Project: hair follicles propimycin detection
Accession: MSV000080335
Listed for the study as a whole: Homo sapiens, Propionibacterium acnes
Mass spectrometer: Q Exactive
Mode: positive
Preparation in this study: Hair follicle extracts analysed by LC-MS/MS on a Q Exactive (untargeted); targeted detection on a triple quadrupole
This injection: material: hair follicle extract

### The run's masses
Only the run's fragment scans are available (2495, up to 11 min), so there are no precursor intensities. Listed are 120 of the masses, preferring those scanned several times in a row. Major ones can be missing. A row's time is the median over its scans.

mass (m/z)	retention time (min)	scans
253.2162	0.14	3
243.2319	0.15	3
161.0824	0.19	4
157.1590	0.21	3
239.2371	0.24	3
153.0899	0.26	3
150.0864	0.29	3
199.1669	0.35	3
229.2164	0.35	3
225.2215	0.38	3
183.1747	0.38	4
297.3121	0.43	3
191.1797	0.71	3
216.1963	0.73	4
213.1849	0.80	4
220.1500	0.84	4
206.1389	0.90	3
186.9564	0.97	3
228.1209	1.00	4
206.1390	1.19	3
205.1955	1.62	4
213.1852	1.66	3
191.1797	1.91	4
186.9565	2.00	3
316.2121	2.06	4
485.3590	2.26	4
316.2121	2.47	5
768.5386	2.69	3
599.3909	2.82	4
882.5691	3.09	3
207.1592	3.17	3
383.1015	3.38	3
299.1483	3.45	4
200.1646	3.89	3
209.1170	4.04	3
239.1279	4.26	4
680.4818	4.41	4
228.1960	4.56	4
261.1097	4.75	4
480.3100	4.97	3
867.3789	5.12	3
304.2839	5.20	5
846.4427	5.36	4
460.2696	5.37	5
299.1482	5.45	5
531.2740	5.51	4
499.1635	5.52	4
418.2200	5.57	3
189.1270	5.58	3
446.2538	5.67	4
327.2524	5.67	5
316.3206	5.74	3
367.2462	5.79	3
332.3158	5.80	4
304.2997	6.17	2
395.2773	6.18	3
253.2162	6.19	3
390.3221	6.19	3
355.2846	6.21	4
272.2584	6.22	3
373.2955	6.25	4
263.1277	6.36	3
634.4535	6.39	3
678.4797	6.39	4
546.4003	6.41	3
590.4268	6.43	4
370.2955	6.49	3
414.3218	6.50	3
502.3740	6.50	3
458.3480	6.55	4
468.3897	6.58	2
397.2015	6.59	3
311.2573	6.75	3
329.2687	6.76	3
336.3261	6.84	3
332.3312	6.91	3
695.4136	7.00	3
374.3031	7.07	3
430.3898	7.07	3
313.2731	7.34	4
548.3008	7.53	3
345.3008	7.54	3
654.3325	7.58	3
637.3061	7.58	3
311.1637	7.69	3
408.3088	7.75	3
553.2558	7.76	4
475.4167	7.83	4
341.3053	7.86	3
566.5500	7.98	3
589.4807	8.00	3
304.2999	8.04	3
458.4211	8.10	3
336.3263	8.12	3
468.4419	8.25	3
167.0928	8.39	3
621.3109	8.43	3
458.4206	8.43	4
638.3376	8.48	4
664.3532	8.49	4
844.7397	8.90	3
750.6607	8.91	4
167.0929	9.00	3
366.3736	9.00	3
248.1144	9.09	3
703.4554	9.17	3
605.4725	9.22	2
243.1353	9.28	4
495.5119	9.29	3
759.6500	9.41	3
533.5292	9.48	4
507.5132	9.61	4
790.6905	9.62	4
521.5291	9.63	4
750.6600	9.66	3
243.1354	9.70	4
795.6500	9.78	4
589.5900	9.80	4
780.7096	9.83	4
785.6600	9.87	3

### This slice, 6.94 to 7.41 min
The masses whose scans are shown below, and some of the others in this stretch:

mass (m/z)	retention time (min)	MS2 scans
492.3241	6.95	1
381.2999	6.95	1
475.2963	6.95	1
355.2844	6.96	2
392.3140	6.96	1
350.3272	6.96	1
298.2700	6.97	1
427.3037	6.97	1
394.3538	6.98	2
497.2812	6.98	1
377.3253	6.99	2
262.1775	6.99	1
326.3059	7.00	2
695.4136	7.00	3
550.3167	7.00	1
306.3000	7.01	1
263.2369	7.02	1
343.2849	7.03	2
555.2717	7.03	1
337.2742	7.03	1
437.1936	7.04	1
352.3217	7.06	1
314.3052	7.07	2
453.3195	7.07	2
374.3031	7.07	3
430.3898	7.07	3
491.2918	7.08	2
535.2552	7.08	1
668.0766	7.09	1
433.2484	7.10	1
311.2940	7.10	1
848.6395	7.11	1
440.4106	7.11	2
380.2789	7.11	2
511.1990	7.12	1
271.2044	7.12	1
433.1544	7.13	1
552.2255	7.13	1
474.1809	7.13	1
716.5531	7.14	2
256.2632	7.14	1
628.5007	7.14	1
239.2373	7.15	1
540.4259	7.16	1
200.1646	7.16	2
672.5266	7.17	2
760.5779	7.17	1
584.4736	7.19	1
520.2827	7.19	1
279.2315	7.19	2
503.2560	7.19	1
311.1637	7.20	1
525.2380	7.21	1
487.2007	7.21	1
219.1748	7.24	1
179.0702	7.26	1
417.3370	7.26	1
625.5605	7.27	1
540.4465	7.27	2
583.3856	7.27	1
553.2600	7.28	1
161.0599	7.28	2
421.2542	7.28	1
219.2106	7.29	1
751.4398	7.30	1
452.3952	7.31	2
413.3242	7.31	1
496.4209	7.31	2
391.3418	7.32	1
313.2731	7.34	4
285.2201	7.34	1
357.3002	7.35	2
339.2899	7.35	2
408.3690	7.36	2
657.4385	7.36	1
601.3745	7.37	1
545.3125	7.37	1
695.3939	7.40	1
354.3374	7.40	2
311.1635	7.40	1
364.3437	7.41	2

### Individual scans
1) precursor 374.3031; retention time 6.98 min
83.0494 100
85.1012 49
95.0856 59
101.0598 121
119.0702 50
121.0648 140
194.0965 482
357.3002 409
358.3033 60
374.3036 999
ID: Tentative composition C24H40NO2+. A better scan would help confirm this.

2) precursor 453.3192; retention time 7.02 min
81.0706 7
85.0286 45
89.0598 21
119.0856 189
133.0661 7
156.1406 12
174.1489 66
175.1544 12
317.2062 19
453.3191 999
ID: By mass alone: 119.0856 C9H11+, 89.0598 C4H9O2+, 85.0286 C4H5O2+.

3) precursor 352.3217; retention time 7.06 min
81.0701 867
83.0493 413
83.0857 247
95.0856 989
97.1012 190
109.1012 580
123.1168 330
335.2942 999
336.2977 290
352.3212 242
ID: A weak lead: FA 22:3, C22H38O2, [M+NH4]+. Estimated probability 0.54.
Fragment ions: m/z 81.0701 C6H9+; m/z 83.0493 C5H7O+; m/z 83.0857 C6H11+; m/z 95.0856 C7H11+; m/z 97.1012 C7H13+; m/z 109.1012 C8H13+; m/z 335.2942 C22H39O2+ (NH3 lost); m/z 352.3212 C22H42NO2+ (precursor)

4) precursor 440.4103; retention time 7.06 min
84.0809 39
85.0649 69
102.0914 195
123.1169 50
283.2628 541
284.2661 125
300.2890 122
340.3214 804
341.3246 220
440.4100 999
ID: Likely formula C27H53NO3 ([M+H]+, ion C27H54NO3+). Estimated probability 0.95.
Fragment ions: m/z 84.0809 C5H10N+; m/z 85.0649 C5H9O+; m/z 102.0914 C5H12NO+; m/z 283.2628 C18H35O2+; m/z 300.2890 C18H38NO2+; m/z 340.3214 C21H42NO2+; m/z 440.4100 C27H54NO3+ (precursor)
Possible structures for C27H53NO3 [M+H]+ (probability): CCCCCCCCCCCCCCCC(=O)OCCN1C(C)(C)CC(O)CC1(C)C (in silico): 0.20; none of these: 0.80

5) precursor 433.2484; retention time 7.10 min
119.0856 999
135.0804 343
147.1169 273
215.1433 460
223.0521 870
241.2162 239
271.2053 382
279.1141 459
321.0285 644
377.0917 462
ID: By mass alone: 147.1169 C11H15+, 119.0856 C9H11+.

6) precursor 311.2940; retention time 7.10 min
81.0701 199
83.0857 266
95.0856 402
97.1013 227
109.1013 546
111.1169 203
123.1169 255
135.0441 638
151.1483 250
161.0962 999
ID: Likely formula C20H38O2 ([M+H]+, ion C20H39O2+). Estimated probability 0.79.
Fragment ions: m/z 81.0701 C6H9+; m/z 83.0857 C6H11+; m/z 95.0856 C7H11+; m/z 97.1013 C7H13+; m/z 109.1013 C8H13+; m/z 111.1169 C8H15+; m/z 151.1483 C11H19+

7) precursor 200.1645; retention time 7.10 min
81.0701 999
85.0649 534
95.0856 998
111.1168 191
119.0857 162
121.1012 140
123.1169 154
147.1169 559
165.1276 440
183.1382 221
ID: Composition C11H22NO2+; not identified further. Estimated probability 0.96.
Fragment ions: m/z 81.0701 C6H9+; m/z 85.0649 C5H9O+; m/z 95.0856 C7H11+; m/z 111.1168 C8H15+ (C3H7NO2 lost); m/z 119.0857 C9H11+; m/z 147.1169 C11H15+ (2 H2O + NH3 lost); m/z 165.1276 C11H17O+ (H2O + NH3 lost); m/z 183.1382 C11H19O2+ (NH3 lost)

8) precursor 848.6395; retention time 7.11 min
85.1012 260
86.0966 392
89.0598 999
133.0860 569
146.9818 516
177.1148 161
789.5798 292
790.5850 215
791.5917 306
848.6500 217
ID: By mass alone: 89.0598 C4H9O2+, 86.0966 C5H12N+, 85.1012 C6H13+.

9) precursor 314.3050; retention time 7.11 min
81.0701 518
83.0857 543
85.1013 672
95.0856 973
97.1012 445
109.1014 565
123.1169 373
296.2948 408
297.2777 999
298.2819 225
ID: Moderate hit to Heptadecanoyl Ethanolamide, CCCCCCCCCCCCCCCCC(=O)NCCO; C19H39NO2 as [M+H]+. The formula is firmer than the structure. Shorthand NAE 17:0. Chain isomers are possible. (Organic nitrogen compounds / Organonitrogen compounds).
Fragment ions: m/z 81.0701 C6H9+; m/z 83.0857 C6H11+; m/z 85.1013 C6H13+; m/z 95.0856 C7H11+; m/z 97.1012 C7H13+; m/z 109.1014 C8H13+; m/z 296.2948 C19H38NO+ (H2O lost); m/z 297.2777 C19H37O2+ (NH3 lost)

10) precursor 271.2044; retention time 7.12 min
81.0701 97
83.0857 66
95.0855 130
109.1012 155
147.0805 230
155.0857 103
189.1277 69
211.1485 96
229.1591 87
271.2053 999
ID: Composition C19H27O+; not identified further. Estimated probability 1.00.
Fragment ions: m/z 81.0701 C6H9+; m/z 83.0857 C6H11+; m/z 95.0855 C7H11+; m/z 109.1012 C8H13+; m/z 147.0805 C10H11O+; m/z 155.0857 C12H11+; m/z 189.1277 C13H17O+ (C6H10 lost); m/z 211.1485 C16H19+ (C3H8O lost); m/z 229.1591 C16H21O+ (C3H6 lost); m/z 271.2053 C19H27O+ (precursor)
Possible structures for C19H26O [M+H]+ (probability): CC(C)c1ccc2c(c1)C(=O)CC1C(C)CCCC21C (in silico): 0.07; 1,1,4a-trimethyl-7-propan-2-yl-3,4-dihydro-2H-fluoren-9-ol, CC(C)c1ccc2c(c1)C(O)=C1C(C)(C)CCCC12C: 0.05; none of these: 0.88

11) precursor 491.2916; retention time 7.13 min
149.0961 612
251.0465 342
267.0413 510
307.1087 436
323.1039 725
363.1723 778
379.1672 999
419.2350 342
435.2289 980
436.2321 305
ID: Likely formula C28H43O5P ([M+H]+, ion C28H44O5P+). Estimated probability 0.74.
Fragment ions: m/z 149.0961 C10H13O+; m/z 251.0465 C12H12O4P+; m/z 267.0413 C12H12O5P+; m/z 307.1087 C16H20O4P+; m/z 323.1039 C16H20O5P+; m/z 363.1723 C20H28O4P+; m/z 379.1672 C20H28O5P+; m/z 419.2350 C24H36O4P+ (C4H8O lost); m/z 435.2289 C24H36O5P+ (C4H8 lost)

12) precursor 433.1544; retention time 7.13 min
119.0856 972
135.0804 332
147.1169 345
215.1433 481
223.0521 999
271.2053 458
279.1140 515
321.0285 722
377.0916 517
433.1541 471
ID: Precursor loses C4H8 to 377.0916. By mass alone: 147.1169 C11H15+, 119.0856 C9H11+. Candidate ion formulas, none certain: C24H27NaO4P+, score 0.08.

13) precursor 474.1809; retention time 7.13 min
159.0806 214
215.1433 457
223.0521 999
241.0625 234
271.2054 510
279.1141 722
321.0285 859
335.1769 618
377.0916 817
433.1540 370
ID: No annotation.

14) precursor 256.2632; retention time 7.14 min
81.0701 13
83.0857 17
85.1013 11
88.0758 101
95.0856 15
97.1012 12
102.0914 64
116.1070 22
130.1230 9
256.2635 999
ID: [M+H]+ of C16H33NO. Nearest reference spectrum Palmitamide, C(CCCCCCCCCCC)CCCC(N)=O; the fit is partial, so an isomer is as likely. In shorthand, FA 16:0 amide. The spectrum does not place double bonds or branches. (Lipids and lipid-like molecules / Fatty Acyls).
Fragment ions: m/z 81.0701 C6H9+; m/z 83.0857 C6H11+; m/z 85.1013 C6H13+; m/z 88.0758 C4H10NO+; m/z 95.0856 C7H11+; m/z 97.1012 C7H13+; m/z 102.0914 C5H12NO+; m/z 116.1070 C6H14NO+; m/z 130.1230 C7H16NO+; m/z 256.2635 C16H34NO+ (precursor)

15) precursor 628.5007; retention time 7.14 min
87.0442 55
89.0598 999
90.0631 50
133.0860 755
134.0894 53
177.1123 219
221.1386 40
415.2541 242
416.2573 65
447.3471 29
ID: Likely formula C32H66O10 ([M+NH4]+, ion C32H70NO10+). Estimated probability 0.93. Class: Organooxygen compounds.
Fragment ions: m/z 87.0442 C4H7O2+; m/z 89.0598 C4H9O2+; m/z 133.0860 C6H13O3+; m/z 177.1123 C8H17O4+; m/z 415.2541 C18H39O10+
Possible structures for C32H66O10 [M+NH4]+ (probability): CCCCCCCCCCCCCCOCCOCCOCCOCCOCCOCCOCCOCCOCCO: 0.50; none of these: 0.50

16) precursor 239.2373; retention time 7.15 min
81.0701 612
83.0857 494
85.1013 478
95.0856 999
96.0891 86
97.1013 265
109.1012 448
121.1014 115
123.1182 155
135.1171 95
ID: Composition C16H31O+; not identified further. Estimated probability 1.00. Class: Fatty Acyls.
Fragment ions: m/z 81.0701 C6H9+; m/z 83.0857 C6H11+; m/z 85.1013 C6H13+; m/z 95.0856 C7H11+; m/z 97.1013 C7H13+; m/z 109.1012 C8H13+

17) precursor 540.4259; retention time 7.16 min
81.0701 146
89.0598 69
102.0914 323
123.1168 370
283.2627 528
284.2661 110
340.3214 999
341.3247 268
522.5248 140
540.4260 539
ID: Likely formula C31H57NO6 ([M+H]+, ion C31H58NO6+). Estimated probability 0.92. Class: Fatty Acyls.
Fragment ions: m/z 81.0701 C6H9+; m/z 102.0914 C5H12NO+; m/z 283.2627 C18H35O2+; m/z 340.3214 C21H42NO2+; m/z 540.4260 C31H58NO6+ (precursor)
Possible structures for C31H57NO6 [M+H]+ (probability): CCCCCCCCCCCCCCCC(=O)OCCN1C(C)(C)CC(OC(=O)CCC(=O)O)CC1(C)C (in silico): 0.23; none of these: 0.77

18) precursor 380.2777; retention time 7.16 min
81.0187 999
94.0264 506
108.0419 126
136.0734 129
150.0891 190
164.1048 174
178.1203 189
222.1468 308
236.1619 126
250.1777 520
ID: Likely formula C20H39NO4 ([M+Na]+, ion C20H39NNaO4+). A better scan would help confirm this. Estimated probability 0.72.
Fragment ions: m/z 94.0264 C3H5NNaO+; m/z 108.0419 C4H7NNaO+; m/z 136.0734 C6H11NNaO+; m/z 150.0891 C7H13NNaO+; m/z 164.1048 C8H15NNaO+; m/z 178.1203 C9H17NNaO+; m/z 222.1468 C11H21NNaO2+; m/z 236.1619 C12H23NNaO2+; m/z 250.1777 C13H25NNaO2+

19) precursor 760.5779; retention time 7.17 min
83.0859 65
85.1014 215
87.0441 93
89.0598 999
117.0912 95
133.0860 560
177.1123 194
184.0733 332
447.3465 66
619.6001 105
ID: By mass alone: 117.0912 C6H13O2+, 89.0598 C4H9O2+, 87.0441 C4H7O2+, 85.1014 C6H13+, 83.0859 C6H11+.

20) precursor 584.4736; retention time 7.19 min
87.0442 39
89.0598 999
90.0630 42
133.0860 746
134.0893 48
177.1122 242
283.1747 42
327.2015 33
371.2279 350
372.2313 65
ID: Tentatively CCCCCCCCCCCCCCOCCOCCOCCOCCOCCOCCOCCOCCO or a related isomer (C30H62O9, [M+NH4]+). Estimated probability 0.59. Class: Organooxygen compounds.
Fragment ions: m/z 89.0598 C4H9O2+; m/z 133.0860 C6H13O3+; m/z 177.1122 C8H17O4+; m/z 283.1747 C12H27O7+; m/z 371.2279 C16H35O9+

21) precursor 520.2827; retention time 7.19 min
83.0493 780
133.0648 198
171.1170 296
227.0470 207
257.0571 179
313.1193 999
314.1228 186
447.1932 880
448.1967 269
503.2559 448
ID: Precursor loses NH3 to 503.2559. By mass alone: 171.1170 C13H15+, 83.0493 C5H7O+. Candidate ion formulas, none certain: C25H43N3NaO5S+, score 0.10.

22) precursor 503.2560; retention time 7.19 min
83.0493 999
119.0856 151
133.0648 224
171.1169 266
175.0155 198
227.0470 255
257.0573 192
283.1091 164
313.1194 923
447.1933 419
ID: Precursor loses C4H8 to 447.1933. By mass alone: 171.1169 C13H15+, 119.0856 C9H11+, 83.0493 C5H7O+.

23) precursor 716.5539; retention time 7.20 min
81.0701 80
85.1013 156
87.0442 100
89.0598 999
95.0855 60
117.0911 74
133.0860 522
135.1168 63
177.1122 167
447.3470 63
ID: Tentative composition C36H78NO12+. A better scan would help confirm this. Estimated probability 0.55.
Fragment ions: m/z 81.0701 C6H9+; m/z 85.1013 C6H13+; m/z 87.0442 C4H7O2+; m/z 89.0598 C4H9O2+; m/z 95.0855 C7H11+; m/z 117.0911 C6H13O2+; m/z 133.0860 C6H13O3+; m/z 177.1122 C8H17O4+
Possible structures for C36H74O12 [M+NH4]+ (probability): CCCCCCCCCCCCCCOCCOCCOCCOCCOCCOCCOCCOCCOCCOCCOCCO: 0.33; none of these: 0.67

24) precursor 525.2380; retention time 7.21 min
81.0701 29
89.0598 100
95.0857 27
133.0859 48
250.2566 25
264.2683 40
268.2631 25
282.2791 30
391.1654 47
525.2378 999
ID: By mass alone: 95.0857 C7H11+, 89.0598 C4H9O2+, 81.0701 C6H9+.

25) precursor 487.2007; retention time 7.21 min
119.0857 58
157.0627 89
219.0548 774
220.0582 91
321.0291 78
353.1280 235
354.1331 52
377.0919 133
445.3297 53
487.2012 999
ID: By mass alone: 119.0857 C9H11+. Candidate ion formulas, none certain: C24H31N4O5S+, score 0.08.

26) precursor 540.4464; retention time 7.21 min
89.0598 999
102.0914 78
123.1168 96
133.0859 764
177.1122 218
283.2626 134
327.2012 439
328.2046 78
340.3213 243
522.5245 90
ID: Tentatively CCCCCCCCCCCCCCOCCOCCOCCOCCOCCOCCOCCO or a related isomer (C28H58O8, [M+NH4]+). Estimated probability 0.52.
Fragment ions: m/z 283.2626 C18H35O2+; m/z 327.2012 C14H31O8+

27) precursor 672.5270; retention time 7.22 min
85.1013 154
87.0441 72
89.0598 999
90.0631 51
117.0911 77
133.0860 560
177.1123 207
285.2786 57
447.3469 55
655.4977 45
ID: Likely formula C34H70O11 ([M+NH4]+, ion C34H74NO11+). Estimated probability 0.89. Class: Organooxygen compounds.
Fragment ions: m/z 85.1013 C6H13+; m/z 87.0441 C4H7O2+; m/z 89.0598 C4H9O2+; m/z 117.0911 C6H13O2+; m/z 133.0860 C6H13O3+; m/z 177.1123 C8H17O4+; m/z 285.2786 C18H37O2+; m/z 655.4977 C34H71O11+ (NH3 lost)
Possible structures for C34H70O11 [M+NH4]+ (probability): CCCCCCCCCCCCCCOCCOCCOCCOCCOCCOCCOCCOCCOCCOCCO: 0.28; CCCCCCCCCCCCC(C)OCCOCCOCCOCCOCCOCCOCCOCCOCCOCCO (in silico): 0.05; none of these: 0.67

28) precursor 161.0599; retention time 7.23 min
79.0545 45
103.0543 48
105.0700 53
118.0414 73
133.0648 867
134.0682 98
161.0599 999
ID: Composition C10H9O2+; not identified further. May be an in-source fragment. Estimated probability 0.99.
Fragment ions: m/z 79.0545 C6H7+ (C4H2O2 lost); m/z 103.0543 C8H7+ (C2H2O2 lost); m/z 105.0700 C8H9+ (C2O2 lost); m/z 133.0648 C9H9O+ (CO lost); m/z 161.0599 C10H9O2+ (precursor)

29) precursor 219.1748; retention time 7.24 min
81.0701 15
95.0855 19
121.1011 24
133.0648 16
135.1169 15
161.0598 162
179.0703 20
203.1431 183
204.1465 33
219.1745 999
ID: Tentative composition C15H23O+. Estimated probability 0.89.
Fragment ions: m/z 81.0701 C6H9+; m/z 95.0855 C7H11+; m/z 133.0648 C9H9O+ (C6H14 lost); m/z 203.1431 C14H19O+ (CH4 lost); m/z 219.1745 C15H23O+ (precursor)

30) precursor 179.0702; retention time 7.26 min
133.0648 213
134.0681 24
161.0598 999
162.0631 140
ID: Composition C10H11O3+; not identified further. Estimated probability 1.00. Class: Cinnamic acids and derivatives. May be an in-source fragment.
Fragment ions: m/z 133.0648 C9H9O+ (CH2O2 lost); m/z 161.0598 C10H9O2+ (H2O lost)

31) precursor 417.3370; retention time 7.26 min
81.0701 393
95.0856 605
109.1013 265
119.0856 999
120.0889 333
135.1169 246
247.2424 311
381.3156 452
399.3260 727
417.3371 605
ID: Composition C27H45O3+; not identified further. Estimated probability 0.99.
Fragment ions: m/z 81.0701 C6H9+; m/z 95.0856 C7H11+; m/z 109.1013 C8H13+; m/z 119.0856 C9H11+; m/z 247.2424 C18H31+; m/z 381.3156 C27H41O+ (2 H2O lost); m/z 399.3260 C27H43O2+ (H2O lost); m/z 417.3371 C27H45O3+ (precursor)

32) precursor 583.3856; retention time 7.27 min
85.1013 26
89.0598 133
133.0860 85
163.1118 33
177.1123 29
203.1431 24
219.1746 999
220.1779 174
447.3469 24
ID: By mass alone: 89.0598 C4H9O2+. Candidate ion formulas, none certain: C33H51N4O5+, score 0.08.

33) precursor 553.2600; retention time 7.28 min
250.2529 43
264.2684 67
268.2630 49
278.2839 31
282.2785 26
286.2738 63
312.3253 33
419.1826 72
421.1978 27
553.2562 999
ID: Candidate ion formulas, none certain: C23H41N2O13+, score 0.40.

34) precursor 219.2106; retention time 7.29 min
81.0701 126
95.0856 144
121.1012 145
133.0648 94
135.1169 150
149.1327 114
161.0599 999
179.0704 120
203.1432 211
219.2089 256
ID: Composition C16H27+; not identified further. A better scan would help confirm this.

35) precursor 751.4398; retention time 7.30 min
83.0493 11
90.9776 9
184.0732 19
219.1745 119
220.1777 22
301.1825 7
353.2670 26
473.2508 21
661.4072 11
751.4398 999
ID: Likely formula C42H64O10 ([M+Na]+, ion C42H64NaO10+). Another ion of the same compound would help confirm this. Estimated probability 0.80.
Fragment ions: m/z 83.0493 C5H7O+; m/z 219.1745 C15H23O+; m/z 473.2508 C25H38NaO7+; m/z 751.4398 C42H64NaO10+ (precursor)

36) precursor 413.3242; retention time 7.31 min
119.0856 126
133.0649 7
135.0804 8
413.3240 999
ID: Tentatively 2-[2-[2-(2-tetradecoxyethoxy)ethoxy]ethoxy]ethanol, CCCCCCCCCCCCCCOCCOCCOCCOCCO or a related isomer (C22H46O5, [M+Na]+). Estimated probability 0.67. Class: Organooxygen compounds. Another ion of the same compound would help confirm this.
Fragment ions: m/z 119.0856 C9H11+; m/z 135.0804 C9H11O+; m/z 413.3240 C22H46NaO5+ (precursor)

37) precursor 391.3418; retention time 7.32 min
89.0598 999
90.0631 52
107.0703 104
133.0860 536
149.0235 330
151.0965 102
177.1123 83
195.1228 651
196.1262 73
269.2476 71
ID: Appears at about the same time as scan 36, and the two masses fit one molecule, C22H46O5, as [M+Na]+ there and [M+H]+ here. [M+H]+ of C22H46O5; probably 2-[2-[2-(2-tetradecoxyethoxy)ethoxy]ethoxy]ethanol, CCCCCCCCCCCCCCOCCOCCOCCOCCO or a near isomer. Estimated probability 0.71. Class: Organooxygen compounds.
Fragment ions: m/z 107.0703 C4H11O3+; m/z 151.0965 C6H15O4+; m/z 195.1228 C8H19O5+

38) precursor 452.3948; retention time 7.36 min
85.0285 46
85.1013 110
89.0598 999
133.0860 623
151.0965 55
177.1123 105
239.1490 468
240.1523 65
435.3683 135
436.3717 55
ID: [M+NH4]+ of C24H50O6; probably CCCCCCCCCCCCCCOCCOCCOCCOCCOCCO or a near isomer. Estimated probability 0.73. Class: Organooxygen compounds.
Fragment ions: m/z 85.0285 C4H5O2+; m/z 85.1013 C6H13+; m/z 151.0965 C6H15O4+; m/z 239.1490 C10H23O6+; m/z 435.3683 C24H51O6+ (NH3 lost)

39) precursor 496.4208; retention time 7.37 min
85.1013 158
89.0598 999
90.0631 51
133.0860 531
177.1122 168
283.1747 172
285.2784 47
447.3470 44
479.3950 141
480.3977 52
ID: Likely formula C26H54O7 ([M+NH4]+, ion C26H58NO7+). Estimated probability 0.88.
Fragment ions: m/z 85.1013 C6H13+; m/z 283.1747 C12H27O7+; m/z 479.3950 C26H55O7+ (NH3 lost)

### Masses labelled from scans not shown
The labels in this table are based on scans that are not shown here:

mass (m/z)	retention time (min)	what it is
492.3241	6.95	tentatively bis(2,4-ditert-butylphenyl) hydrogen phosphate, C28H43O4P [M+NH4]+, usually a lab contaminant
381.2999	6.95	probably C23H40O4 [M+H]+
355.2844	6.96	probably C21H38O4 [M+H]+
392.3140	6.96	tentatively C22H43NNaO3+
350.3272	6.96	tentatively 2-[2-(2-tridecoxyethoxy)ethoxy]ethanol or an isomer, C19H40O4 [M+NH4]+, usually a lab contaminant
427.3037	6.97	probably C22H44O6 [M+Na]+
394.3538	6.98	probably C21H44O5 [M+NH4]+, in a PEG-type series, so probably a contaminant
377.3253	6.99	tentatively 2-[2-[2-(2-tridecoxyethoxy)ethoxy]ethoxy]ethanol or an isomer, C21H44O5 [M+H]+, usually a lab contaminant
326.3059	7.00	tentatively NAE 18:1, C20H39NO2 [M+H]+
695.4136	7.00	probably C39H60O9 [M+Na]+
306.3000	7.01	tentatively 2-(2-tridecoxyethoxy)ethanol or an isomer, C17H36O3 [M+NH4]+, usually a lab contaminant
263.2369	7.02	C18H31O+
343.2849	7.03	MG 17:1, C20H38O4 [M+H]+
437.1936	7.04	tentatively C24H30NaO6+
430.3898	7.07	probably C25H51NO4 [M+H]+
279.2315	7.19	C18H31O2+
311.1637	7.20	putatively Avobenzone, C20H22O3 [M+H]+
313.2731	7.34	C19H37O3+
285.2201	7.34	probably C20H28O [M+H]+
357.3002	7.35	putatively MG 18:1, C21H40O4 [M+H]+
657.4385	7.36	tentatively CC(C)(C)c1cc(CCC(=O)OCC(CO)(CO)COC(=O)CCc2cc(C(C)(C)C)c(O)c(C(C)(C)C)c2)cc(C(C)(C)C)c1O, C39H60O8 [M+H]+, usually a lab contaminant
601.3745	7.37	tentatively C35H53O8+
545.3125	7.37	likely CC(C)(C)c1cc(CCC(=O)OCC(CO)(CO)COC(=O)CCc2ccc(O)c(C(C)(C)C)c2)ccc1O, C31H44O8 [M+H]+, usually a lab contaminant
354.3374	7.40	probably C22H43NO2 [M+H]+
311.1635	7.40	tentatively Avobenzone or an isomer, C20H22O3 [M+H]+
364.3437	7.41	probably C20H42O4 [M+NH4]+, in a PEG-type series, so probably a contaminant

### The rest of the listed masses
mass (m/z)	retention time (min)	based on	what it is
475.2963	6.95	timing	probably [M+H]+ of the molecule that gives 492.3241 (C28H43O4P), usually a lab contaminant
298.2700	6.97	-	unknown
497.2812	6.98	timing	probably [M+Na]+ of the molecule that gives 492.3241 (C28H43O4P), usually a lab contaminant
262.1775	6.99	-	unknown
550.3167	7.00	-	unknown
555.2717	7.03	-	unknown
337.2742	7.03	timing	probably [M+H-H2O]+ of the molecule that gives 355.2844 (C21H38O4)
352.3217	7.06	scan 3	tentatively FA 22:3, C22H38O2 [M+NH4]+
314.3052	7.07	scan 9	tentatively Heptadecanoyl Ethanolamide or an isomer, C19H39NO2 [M+H]+
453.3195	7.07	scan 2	unknown
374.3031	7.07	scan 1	tentatively C24H40NO2+
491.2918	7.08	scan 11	probably C28H43O5P [M+H]+
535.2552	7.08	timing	probably [M+2Na-H]+ of the molecule that gives 491.2918 (C28H43O5P)
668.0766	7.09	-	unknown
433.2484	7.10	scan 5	unknown
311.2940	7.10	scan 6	probably C20H38O2 [M+H]+
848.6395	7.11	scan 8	unknown
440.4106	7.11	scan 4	probably C27H53NO3 [M+H]+
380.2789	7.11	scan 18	probably C20H39NO4 [M+Na]+
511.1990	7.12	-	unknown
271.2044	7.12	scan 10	C19H27O+
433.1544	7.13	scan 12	unknown
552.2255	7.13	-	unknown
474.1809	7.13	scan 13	unknown
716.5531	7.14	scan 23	tentatively C36H78NO12+, in a PEG-type series, so probably a contaminant
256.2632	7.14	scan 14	tentatively Palmitamide or an isomer, C16H33NO [M+H]+, usually a lab contaminant
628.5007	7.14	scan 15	probably C32H66O10 [M+NH4]+, in a PEG-type series, so probably a contaminant
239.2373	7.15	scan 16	C16H31O+
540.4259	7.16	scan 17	probably C31H57NO6 [M+H]+
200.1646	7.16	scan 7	C11H22NO2+
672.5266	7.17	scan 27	probably C34H70O11 [M+NH4]+, in a PEG-type series, so probably a contaminant
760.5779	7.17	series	likely a PEG-type polymer or detergent, one of a series 44.026 Da apart in neutral mass
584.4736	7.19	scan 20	tentatively CCCCCCCCCCCCCCOCCOCCOCCOCCOCCOCCOCCOCCO or an isomer, C30H62O9 [M+NH4]+, usually a lab contaminant
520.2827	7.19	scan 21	unknown
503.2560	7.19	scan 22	unknown
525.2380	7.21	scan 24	unknown
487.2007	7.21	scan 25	unknown
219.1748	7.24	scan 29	tentatively C15H23O+
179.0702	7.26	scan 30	C10H11O3+
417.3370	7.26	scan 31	C27H45O3+
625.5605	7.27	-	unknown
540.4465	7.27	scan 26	tentatively CCCCCCCCCCCCCCOCCOCCOCCOCCOCCOCCOCCO or an isomer, C28H58O8 [M+NH4]+, usually a lab contaminant
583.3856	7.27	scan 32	unknown
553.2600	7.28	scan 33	unknown
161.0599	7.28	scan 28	C10H9O2+
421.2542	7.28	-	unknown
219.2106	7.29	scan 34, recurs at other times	probably C16H27+ (perhaps background, or a peak's tail)
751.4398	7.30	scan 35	probably C42H64O10 [M+Na]+
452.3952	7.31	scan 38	likely CCCCCCCCCCCCCCOCCOCCOCCOCCOCCO or an isomer, C24H50O6 [M+NH4]+, usually a lab contaminant
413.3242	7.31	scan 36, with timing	probably [M+Na]+ of the molecule that gives 391.3418 (C22H46O5), usually a lab contaminant
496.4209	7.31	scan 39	probably C26H54O7 [M+NH4]+, in a PEG-type series, so probably a contaminant
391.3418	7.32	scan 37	likely 2-[2-[2-(2-tetradecoxyethoxy)ethoxy]ethoxy]ethanol or an isomer, C22H46O5 [M+H]+, usually a lab contaminant
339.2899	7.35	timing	probably [M+H-H2O]+ of the molecule that gives 357.3002 (putatively MG 18:1)
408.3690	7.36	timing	probably [M+NH4]+ of the molecule that gives 391.3418 (C22H46O5), usually a lab contaminant
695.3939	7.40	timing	probably [M+K]+ of the molecule that gives 657.4385 (C39H60O8), usually a lab contaminant

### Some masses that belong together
- At 6.95 min, 3 masses probably come from one molecule, tentatively bis(2,4-ditert-butylphenyl) hydrogen phosphate (C28H43O4P), usually a lab contaminant: 492.3241 [M+NH4]+, 475.2963 [M+H]+ and 497.2812 [M+Na]+.
- At 6.96 min, 2 masses probably come from one molecule, C21H38O4: 355.2844 [M+H]+ and 337.2742 [M+H-H2O]+.
- At 7.08 min, 2 masses probably come from one molecule, C28H43O5P: 491.2918 [M+H]+ and 535.2552 [M+2Na-H]+.
- At 7.32 min, 3 masses probably come from one molecule, likely 2-[2-[2-(2-tetradecoxyethoxy)ethoxy]ethoxy]ethanol or an isomer (C22H46O5), usually a lab contaminant: 391.3418 [M+H]+, 413.3242 [M+Na]+ and 408.3690 [M+NH4]+.
- At 7.35 min, 2 masses probably come from one molecule, putatively MG 18:1 (C21H40O4): 357.3002 [M+H]+ and 339.2899 [M+H-H2O]+.
- At 7.36 min, 2 masses probably come from one molecule, tentatively CC(C)(C)c1cc(CCC(=O)OCC(CO)(CO)COC(=O)CCc2cc(C(C)(C)C)c(O)c(C(C)(C)C)c2)cc(C(C)(C)C)c1O (C39H60O8), usually a lab contaminant: 657.4385 [M+H]+ and 695.3939 [M+K]+.